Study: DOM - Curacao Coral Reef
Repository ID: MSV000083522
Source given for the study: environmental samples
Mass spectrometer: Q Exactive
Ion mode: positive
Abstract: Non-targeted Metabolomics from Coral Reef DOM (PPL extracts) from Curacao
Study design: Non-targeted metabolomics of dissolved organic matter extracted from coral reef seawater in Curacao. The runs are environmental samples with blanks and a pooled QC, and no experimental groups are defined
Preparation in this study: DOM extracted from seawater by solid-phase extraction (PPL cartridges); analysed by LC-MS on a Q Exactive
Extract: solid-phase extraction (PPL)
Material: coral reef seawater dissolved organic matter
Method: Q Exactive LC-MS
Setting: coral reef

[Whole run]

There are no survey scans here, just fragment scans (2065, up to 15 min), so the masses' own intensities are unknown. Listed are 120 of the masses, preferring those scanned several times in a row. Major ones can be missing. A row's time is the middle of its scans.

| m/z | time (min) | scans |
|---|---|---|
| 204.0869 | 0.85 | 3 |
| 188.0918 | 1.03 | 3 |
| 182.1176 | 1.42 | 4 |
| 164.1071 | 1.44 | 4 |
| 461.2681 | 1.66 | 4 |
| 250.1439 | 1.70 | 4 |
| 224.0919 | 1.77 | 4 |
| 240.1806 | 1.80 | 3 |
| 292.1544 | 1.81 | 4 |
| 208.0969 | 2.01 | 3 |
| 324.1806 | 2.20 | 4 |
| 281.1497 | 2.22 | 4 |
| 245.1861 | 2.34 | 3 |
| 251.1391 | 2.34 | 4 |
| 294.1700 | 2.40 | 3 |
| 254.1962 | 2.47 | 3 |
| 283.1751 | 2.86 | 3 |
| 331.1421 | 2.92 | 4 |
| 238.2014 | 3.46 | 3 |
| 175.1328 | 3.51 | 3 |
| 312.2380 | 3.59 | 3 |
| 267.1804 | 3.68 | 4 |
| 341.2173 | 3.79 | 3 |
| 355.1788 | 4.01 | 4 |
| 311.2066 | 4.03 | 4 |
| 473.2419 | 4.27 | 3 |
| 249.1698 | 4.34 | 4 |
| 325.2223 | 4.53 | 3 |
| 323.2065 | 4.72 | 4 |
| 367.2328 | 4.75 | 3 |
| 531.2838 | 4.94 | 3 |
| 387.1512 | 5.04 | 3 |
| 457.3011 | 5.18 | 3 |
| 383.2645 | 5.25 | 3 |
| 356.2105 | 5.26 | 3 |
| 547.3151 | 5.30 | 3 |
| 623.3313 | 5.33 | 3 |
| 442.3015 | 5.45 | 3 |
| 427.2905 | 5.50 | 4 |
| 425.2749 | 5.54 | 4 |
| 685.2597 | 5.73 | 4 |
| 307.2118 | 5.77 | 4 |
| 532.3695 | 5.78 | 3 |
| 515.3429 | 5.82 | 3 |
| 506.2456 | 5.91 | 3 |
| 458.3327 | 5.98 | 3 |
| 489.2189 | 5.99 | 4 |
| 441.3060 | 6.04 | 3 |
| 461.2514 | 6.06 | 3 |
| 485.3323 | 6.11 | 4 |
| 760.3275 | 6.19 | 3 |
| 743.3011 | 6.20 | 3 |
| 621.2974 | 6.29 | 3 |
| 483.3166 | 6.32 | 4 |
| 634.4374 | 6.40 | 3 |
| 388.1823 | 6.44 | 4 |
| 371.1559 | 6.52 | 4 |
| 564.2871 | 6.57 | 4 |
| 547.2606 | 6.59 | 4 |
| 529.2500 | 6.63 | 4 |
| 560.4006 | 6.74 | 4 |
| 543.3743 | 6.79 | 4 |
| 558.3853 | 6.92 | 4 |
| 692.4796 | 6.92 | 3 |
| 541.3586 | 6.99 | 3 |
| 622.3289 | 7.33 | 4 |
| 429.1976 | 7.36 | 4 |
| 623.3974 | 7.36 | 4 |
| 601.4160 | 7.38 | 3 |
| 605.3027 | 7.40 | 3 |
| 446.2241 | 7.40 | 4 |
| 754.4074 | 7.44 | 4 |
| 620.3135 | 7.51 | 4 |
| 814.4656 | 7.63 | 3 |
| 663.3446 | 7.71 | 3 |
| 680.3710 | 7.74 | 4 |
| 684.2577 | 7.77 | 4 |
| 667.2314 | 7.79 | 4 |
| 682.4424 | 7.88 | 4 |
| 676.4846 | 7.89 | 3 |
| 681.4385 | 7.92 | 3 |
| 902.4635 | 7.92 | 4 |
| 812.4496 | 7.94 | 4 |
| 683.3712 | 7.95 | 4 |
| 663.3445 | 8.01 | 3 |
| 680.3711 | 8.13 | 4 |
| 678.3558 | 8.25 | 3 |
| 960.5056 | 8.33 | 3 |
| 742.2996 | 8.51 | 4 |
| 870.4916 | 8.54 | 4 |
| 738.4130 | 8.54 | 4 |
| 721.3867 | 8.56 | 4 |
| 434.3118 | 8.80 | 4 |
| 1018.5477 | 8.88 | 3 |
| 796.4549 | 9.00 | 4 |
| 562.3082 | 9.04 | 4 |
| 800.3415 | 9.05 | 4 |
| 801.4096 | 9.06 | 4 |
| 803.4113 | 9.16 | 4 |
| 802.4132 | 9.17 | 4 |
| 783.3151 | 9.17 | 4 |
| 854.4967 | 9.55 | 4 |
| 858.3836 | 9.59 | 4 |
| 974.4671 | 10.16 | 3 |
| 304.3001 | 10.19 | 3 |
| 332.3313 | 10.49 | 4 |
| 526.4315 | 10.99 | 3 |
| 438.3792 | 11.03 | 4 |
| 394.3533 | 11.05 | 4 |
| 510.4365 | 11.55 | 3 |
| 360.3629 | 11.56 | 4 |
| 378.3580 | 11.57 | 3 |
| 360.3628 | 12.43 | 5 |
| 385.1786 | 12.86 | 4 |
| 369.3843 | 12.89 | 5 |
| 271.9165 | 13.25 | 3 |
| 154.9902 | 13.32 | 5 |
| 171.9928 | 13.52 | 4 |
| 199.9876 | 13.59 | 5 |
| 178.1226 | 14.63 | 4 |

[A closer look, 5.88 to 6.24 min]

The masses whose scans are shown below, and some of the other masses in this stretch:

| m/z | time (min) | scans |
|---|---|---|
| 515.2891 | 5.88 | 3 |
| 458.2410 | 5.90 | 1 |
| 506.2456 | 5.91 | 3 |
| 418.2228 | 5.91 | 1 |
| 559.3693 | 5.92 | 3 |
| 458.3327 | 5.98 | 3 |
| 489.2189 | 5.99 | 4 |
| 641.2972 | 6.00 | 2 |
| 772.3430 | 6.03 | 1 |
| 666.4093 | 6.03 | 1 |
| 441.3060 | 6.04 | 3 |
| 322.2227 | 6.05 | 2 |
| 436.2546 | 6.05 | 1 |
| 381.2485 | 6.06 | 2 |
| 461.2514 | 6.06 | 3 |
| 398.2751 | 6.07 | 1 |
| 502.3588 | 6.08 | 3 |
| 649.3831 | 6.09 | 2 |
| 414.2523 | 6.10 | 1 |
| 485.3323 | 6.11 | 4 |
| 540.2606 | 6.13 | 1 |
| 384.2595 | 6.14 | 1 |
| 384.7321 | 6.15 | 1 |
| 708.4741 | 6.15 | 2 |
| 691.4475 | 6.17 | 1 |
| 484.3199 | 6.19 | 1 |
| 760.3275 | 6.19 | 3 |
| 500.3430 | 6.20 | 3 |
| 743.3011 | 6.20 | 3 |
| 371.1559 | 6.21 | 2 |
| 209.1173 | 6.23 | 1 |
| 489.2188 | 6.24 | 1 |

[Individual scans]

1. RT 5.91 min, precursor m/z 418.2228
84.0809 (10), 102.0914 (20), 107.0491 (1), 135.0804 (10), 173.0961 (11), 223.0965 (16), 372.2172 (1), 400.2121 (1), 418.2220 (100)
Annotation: Composition C23H32NO6+; not identified further. Likely class: Benzene and substituted derivatives.

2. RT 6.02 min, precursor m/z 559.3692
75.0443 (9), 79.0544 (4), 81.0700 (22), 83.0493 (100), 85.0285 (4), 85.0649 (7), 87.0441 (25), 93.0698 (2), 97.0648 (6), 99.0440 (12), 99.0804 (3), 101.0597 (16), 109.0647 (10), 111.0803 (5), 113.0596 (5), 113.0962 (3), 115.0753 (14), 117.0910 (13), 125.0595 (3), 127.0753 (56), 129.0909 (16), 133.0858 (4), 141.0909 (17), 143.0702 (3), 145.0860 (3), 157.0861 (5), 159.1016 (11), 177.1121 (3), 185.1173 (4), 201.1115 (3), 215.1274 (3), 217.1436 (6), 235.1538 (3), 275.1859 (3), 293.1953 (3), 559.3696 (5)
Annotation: Fragments with one fitting formula: 141.0909 C8H13O2+, 127.0753 C7H11O2+, 87.0441 C4H7O2+, 83.0493 C5H7O+, 81.0700 C6H9+. Ranked ion formulas (unconfirmed): C26H55O12+, score 0.49. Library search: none.

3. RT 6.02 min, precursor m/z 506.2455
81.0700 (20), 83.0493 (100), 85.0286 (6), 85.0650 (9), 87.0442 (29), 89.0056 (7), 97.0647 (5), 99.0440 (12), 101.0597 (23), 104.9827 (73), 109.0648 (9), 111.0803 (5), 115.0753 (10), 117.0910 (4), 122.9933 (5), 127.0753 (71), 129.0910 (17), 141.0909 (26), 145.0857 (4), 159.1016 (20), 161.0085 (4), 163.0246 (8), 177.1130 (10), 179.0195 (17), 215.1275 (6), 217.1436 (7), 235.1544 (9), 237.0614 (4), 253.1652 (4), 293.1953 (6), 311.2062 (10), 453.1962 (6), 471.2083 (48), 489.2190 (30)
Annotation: Losses from the precursor: NH3 to 489.2190, H2O + NH3 to 471.2083. Ion formula probably C20H44NO9S2+.

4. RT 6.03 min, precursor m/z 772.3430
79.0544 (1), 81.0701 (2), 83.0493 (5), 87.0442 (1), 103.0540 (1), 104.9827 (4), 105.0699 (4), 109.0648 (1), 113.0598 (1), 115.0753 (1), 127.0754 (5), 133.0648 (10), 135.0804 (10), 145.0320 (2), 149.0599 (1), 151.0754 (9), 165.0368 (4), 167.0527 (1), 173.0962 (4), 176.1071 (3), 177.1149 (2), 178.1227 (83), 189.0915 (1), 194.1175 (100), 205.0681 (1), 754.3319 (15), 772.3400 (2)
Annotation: Losses from the precursor: H2O to 754.3319. Fragments with one fitting formula: 151.0754 C9H11O2+, 135.0804 C9H11O+. No confident formula. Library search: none.

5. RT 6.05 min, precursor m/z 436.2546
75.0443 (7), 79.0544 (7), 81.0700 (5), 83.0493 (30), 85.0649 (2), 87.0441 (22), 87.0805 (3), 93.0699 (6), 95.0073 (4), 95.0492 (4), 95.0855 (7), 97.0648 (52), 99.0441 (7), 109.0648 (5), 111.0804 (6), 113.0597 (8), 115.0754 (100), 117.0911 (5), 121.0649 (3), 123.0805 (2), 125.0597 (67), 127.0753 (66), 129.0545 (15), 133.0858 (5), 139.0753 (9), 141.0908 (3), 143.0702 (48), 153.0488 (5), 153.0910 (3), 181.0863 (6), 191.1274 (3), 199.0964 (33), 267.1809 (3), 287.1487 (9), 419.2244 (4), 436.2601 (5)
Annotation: Ion C20H38NO9+, likely [M+NH4]+ of C20H34O9; structure open.

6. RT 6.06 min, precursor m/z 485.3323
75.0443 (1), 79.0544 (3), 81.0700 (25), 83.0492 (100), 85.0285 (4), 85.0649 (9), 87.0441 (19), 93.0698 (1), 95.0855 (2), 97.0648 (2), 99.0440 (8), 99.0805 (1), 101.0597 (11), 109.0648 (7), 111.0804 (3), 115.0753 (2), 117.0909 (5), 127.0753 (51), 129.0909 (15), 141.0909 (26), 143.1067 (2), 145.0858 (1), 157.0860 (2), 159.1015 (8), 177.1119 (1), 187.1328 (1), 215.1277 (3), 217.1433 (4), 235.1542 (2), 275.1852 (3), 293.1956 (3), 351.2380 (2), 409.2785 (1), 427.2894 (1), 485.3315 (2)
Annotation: Ion C23H49O10+, likely [M+H]+ of C23H48O10; structure open. Likely class: Organooxygen compounds.

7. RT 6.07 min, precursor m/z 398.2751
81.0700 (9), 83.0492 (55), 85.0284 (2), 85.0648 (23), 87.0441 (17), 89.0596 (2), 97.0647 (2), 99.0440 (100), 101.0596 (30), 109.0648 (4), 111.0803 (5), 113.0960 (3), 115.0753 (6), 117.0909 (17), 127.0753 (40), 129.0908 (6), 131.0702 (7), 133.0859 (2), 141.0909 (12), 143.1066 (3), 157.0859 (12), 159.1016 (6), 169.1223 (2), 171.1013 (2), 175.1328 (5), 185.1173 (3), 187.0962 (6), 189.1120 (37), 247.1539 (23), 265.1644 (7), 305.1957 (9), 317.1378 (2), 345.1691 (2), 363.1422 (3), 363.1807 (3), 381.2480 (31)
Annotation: Ion C18H40NO8+, likely [M+NH4]+ of C18H36O8; structure open.

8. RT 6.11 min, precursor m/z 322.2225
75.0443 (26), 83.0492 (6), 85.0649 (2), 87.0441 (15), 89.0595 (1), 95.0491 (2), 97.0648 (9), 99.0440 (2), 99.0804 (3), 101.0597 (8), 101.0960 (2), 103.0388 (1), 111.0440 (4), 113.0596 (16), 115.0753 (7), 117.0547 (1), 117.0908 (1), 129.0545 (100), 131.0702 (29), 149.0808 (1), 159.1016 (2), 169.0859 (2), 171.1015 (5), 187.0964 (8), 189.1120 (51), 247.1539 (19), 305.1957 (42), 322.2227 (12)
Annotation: Ion C15H32NO6+, likely [M+NH4]+ of C15H28O6; structure open.

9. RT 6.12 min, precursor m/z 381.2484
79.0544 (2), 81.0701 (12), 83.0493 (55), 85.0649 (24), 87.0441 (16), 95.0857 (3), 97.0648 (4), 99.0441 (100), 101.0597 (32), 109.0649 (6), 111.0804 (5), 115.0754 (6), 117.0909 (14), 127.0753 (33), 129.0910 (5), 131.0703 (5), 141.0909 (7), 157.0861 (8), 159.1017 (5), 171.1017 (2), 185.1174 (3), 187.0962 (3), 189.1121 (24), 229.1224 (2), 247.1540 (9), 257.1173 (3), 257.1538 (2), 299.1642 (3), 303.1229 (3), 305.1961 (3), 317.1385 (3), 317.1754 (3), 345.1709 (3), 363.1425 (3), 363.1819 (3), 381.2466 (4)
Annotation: Elutes with scan 7, and the two masses fit one molecule, C18H36O8, as [M+NH4]+ there and [M+H]+ here. So this ion is probably C18H37O8+.

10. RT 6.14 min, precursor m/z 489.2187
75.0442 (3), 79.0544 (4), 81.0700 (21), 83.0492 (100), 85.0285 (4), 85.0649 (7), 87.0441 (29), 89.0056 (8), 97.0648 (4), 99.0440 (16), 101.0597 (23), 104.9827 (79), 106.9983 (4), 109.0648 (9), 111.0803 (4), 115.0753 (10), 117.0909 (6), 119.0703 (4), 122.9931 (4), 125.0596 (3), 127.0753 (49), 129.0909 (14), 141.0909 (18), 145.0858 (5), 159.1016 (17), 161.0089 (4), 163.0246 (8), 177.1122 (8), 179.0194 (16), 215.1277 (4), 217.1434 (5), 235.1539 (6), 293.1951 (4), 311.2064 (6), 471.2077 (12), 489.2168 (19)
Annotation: Losses from the precursor: H2O to 471.2077. Fragments with one fitting formula: 127.0753 C7H11O2+, 101.0597 C5H9O2+, 87.0441 C4H7O2+, 83.0492 C5H7O+, 81.0700 C6H9+. Ranked ion formulas (unconfirmed): C20H41O9S2+, score 0.82. If right, neutral C20H40O9S2, [M+H]+. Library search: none.

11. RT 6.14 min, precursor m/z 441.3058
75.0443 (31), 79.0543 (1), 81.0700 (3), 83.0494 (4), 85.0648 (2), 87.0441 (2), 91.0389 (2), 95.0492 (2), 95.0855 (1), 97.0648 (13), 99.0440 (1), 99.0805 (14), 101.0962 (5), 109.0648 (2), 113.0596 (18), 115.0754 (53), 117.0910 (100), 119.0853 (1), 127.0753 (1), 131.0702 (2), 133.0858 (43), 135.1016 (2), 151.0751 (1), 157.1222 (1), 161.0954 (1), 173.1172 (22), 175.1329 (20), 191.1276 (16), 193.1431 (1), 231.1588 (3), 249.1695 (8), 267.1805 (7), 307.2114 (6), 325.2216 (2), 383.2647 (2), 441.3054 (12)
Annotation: Ion C21H45O9+, likely [M+H]+ of C21H44O9; structure open. Likely class: Organooxygen compounds.

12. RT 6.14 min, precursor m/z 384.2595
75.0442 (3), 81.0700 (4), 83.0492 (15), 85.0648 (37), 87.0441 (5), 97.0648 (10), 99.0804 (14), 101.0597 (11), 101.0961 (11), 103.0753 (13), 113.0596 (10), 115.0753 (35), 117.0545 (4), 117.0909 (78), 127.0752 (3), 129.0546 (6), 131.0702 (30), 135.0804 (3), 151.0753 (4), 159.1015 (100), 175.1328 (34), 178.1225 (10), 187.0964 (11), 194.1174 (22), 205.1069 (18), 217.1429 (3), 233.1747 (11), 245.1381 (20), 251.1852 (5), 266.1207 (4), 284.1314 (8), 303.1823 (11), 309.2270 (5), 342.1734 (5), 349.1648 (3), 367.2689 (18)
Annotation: Ion formula probably C17H38NO8+.

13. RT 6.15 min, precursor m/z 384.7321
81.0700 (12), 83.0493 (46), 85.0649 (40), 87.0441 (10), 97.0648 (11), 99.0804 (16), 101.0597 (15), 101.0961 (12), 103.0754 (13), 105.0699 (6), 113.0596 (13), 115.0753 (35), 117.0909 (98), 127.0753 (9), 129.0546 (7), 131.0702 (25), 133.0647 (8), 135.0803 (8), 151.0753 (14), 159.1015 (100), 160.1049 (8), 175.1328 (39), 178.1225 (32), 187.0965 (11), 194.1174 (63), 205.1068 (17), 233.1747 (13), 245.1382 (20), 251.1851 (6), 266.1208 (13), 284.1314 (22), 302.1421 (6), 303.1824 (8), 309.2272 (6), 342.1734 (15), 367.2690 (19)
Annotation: Fragments with one fitting formula: 159.1015 C8H15O3+, 117.0909 C6H13O2+, 115.0753 C6H11O2+, 85.0649 C5H9O+, 83.0493 C5H7O+. No confident formula. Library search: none.

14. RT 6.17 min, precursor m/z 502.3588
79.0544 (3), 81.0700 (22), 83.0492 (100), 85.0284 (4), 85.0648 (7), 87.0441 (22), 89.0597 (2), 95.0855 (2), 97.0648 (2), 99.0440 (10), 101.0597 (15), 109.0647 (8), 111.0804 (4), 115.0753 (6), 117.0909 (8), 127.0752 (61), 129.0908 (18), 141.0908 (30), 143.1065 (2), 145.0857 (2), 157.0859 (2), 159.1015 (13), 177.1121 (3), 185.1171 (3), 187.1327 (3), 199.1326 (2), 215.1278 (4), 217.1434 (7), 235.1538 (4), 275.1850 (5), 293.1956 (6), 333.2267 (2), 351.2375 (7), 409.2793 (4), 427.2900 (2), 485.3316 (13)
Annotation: Appears at about the same time as scan 6, and the two masses fit one molecule, C23H48O10, as [M+H]+ there and [M+NH4]+ here. The ion is then C23H52NO10+.

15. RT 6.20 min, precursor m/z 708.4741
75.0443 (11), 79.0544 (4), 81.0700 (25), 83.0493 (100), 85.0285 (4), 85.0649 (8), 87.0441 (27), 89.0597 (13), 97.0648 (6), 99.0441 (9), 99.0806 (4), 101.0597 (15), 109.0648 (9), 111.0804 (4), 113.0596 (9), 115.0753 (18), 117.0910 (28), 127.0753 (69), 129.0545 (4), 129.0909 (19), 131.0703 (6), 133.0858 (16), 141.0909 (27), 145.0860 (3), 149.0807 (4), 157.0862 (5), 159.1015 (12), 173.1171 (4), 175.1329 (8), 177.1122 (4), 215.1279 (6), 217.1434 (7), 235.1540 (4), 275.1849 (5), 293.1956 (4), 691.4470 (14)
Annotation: Losses from the precursor: NH3 to 691.4470. Ion C32H70NO15+, likely [M+NH4]+ of C32H66O15; structure open. Likely class: Organooxygen compounds. This scan alone may not settle the call.

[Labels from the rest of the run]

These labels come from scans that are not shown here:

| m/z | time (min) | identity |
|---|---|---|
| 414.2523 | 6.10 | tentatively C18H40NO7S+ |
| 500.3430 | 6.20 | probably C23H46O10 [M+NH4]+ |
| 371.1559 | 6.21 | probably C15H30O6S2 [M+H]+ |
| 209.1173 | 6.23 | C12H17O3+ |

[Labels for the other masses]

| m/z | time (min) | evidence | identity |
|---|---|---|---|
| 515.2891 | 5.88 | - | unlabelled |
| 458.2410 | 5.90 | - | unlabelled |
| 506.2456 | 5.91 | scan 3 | tentatively C20H44NO9S2+ |
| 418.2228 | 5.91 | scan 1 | C23H32NO6+ |
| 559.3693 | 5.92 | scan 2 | unlabelled |
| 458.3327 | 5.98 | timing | probably [M+NH4]+ of the molecule that gives 441.3060 (C21H44O9) |
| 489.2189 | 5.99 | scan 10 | unlabelled |
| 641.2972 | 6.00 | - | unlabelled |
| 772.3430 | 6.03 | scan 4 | unlabelled |
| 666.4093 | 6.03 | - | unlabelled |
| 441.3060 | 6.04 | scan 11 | probably C21H44O9 [M+H]+ |
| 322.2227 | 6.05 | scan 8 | probably C15H28O6 [M+NH4]+ |
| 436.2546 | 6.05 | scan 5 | probably C20H34O9 [M+NH4]+ |
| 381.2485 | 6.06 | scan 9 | probably C18H36O8 [M+H]+ |
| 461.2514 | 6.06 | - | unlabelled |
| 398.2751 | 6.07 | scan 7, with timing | probably [M+NH4]+ of the molecule that gives 381.2485 (C18H36O8) |
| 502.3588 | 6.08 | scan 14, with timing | probably [M+NH4]+ of the molecule that gives 485.3323 (C23H48O10) |
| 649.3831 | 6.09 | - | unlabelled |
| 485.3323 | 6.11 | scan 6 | probably C23H48O10 [M+H]+ |
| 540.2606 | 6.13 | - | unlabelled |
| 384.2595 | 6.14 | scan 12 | tentatively C17H38NO8+ |
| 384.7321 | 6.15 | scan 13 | unlabelled |
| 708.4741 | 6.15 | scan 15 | probably C32H66O15 [M+NH4]+ |
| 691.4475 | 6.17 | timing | probably [M+H]+ of the molecule that gives 708.4741 (C32H66O15) |
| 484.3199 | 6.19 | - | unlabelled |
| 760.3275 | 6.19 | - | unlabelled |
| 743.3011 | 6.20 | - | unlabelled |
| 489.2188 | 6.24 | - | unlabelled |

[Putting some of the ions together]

- At 6.04 min, 2 masses probably come from one molecule, C21H44O9: 441.3060 [M+H]+ and 458.3327 [M+NH4]+.
- At 6.06 min, 2 masses probably come from one molecule, C18H36O8: 381.2485 [M+H]+ and 398.2751 [M+NH4]+.
- At 6.11 min, 2 masses probably come from one molecule, C23H48O10: 485.3323 [M+H]+ and 502.3588 [M+NH4]+.
- At 6.15 min, 2 masses probably come from one molecule, C32H66O15: 708.4741 [M+NH4]+ and 691.4475 [M+H]+.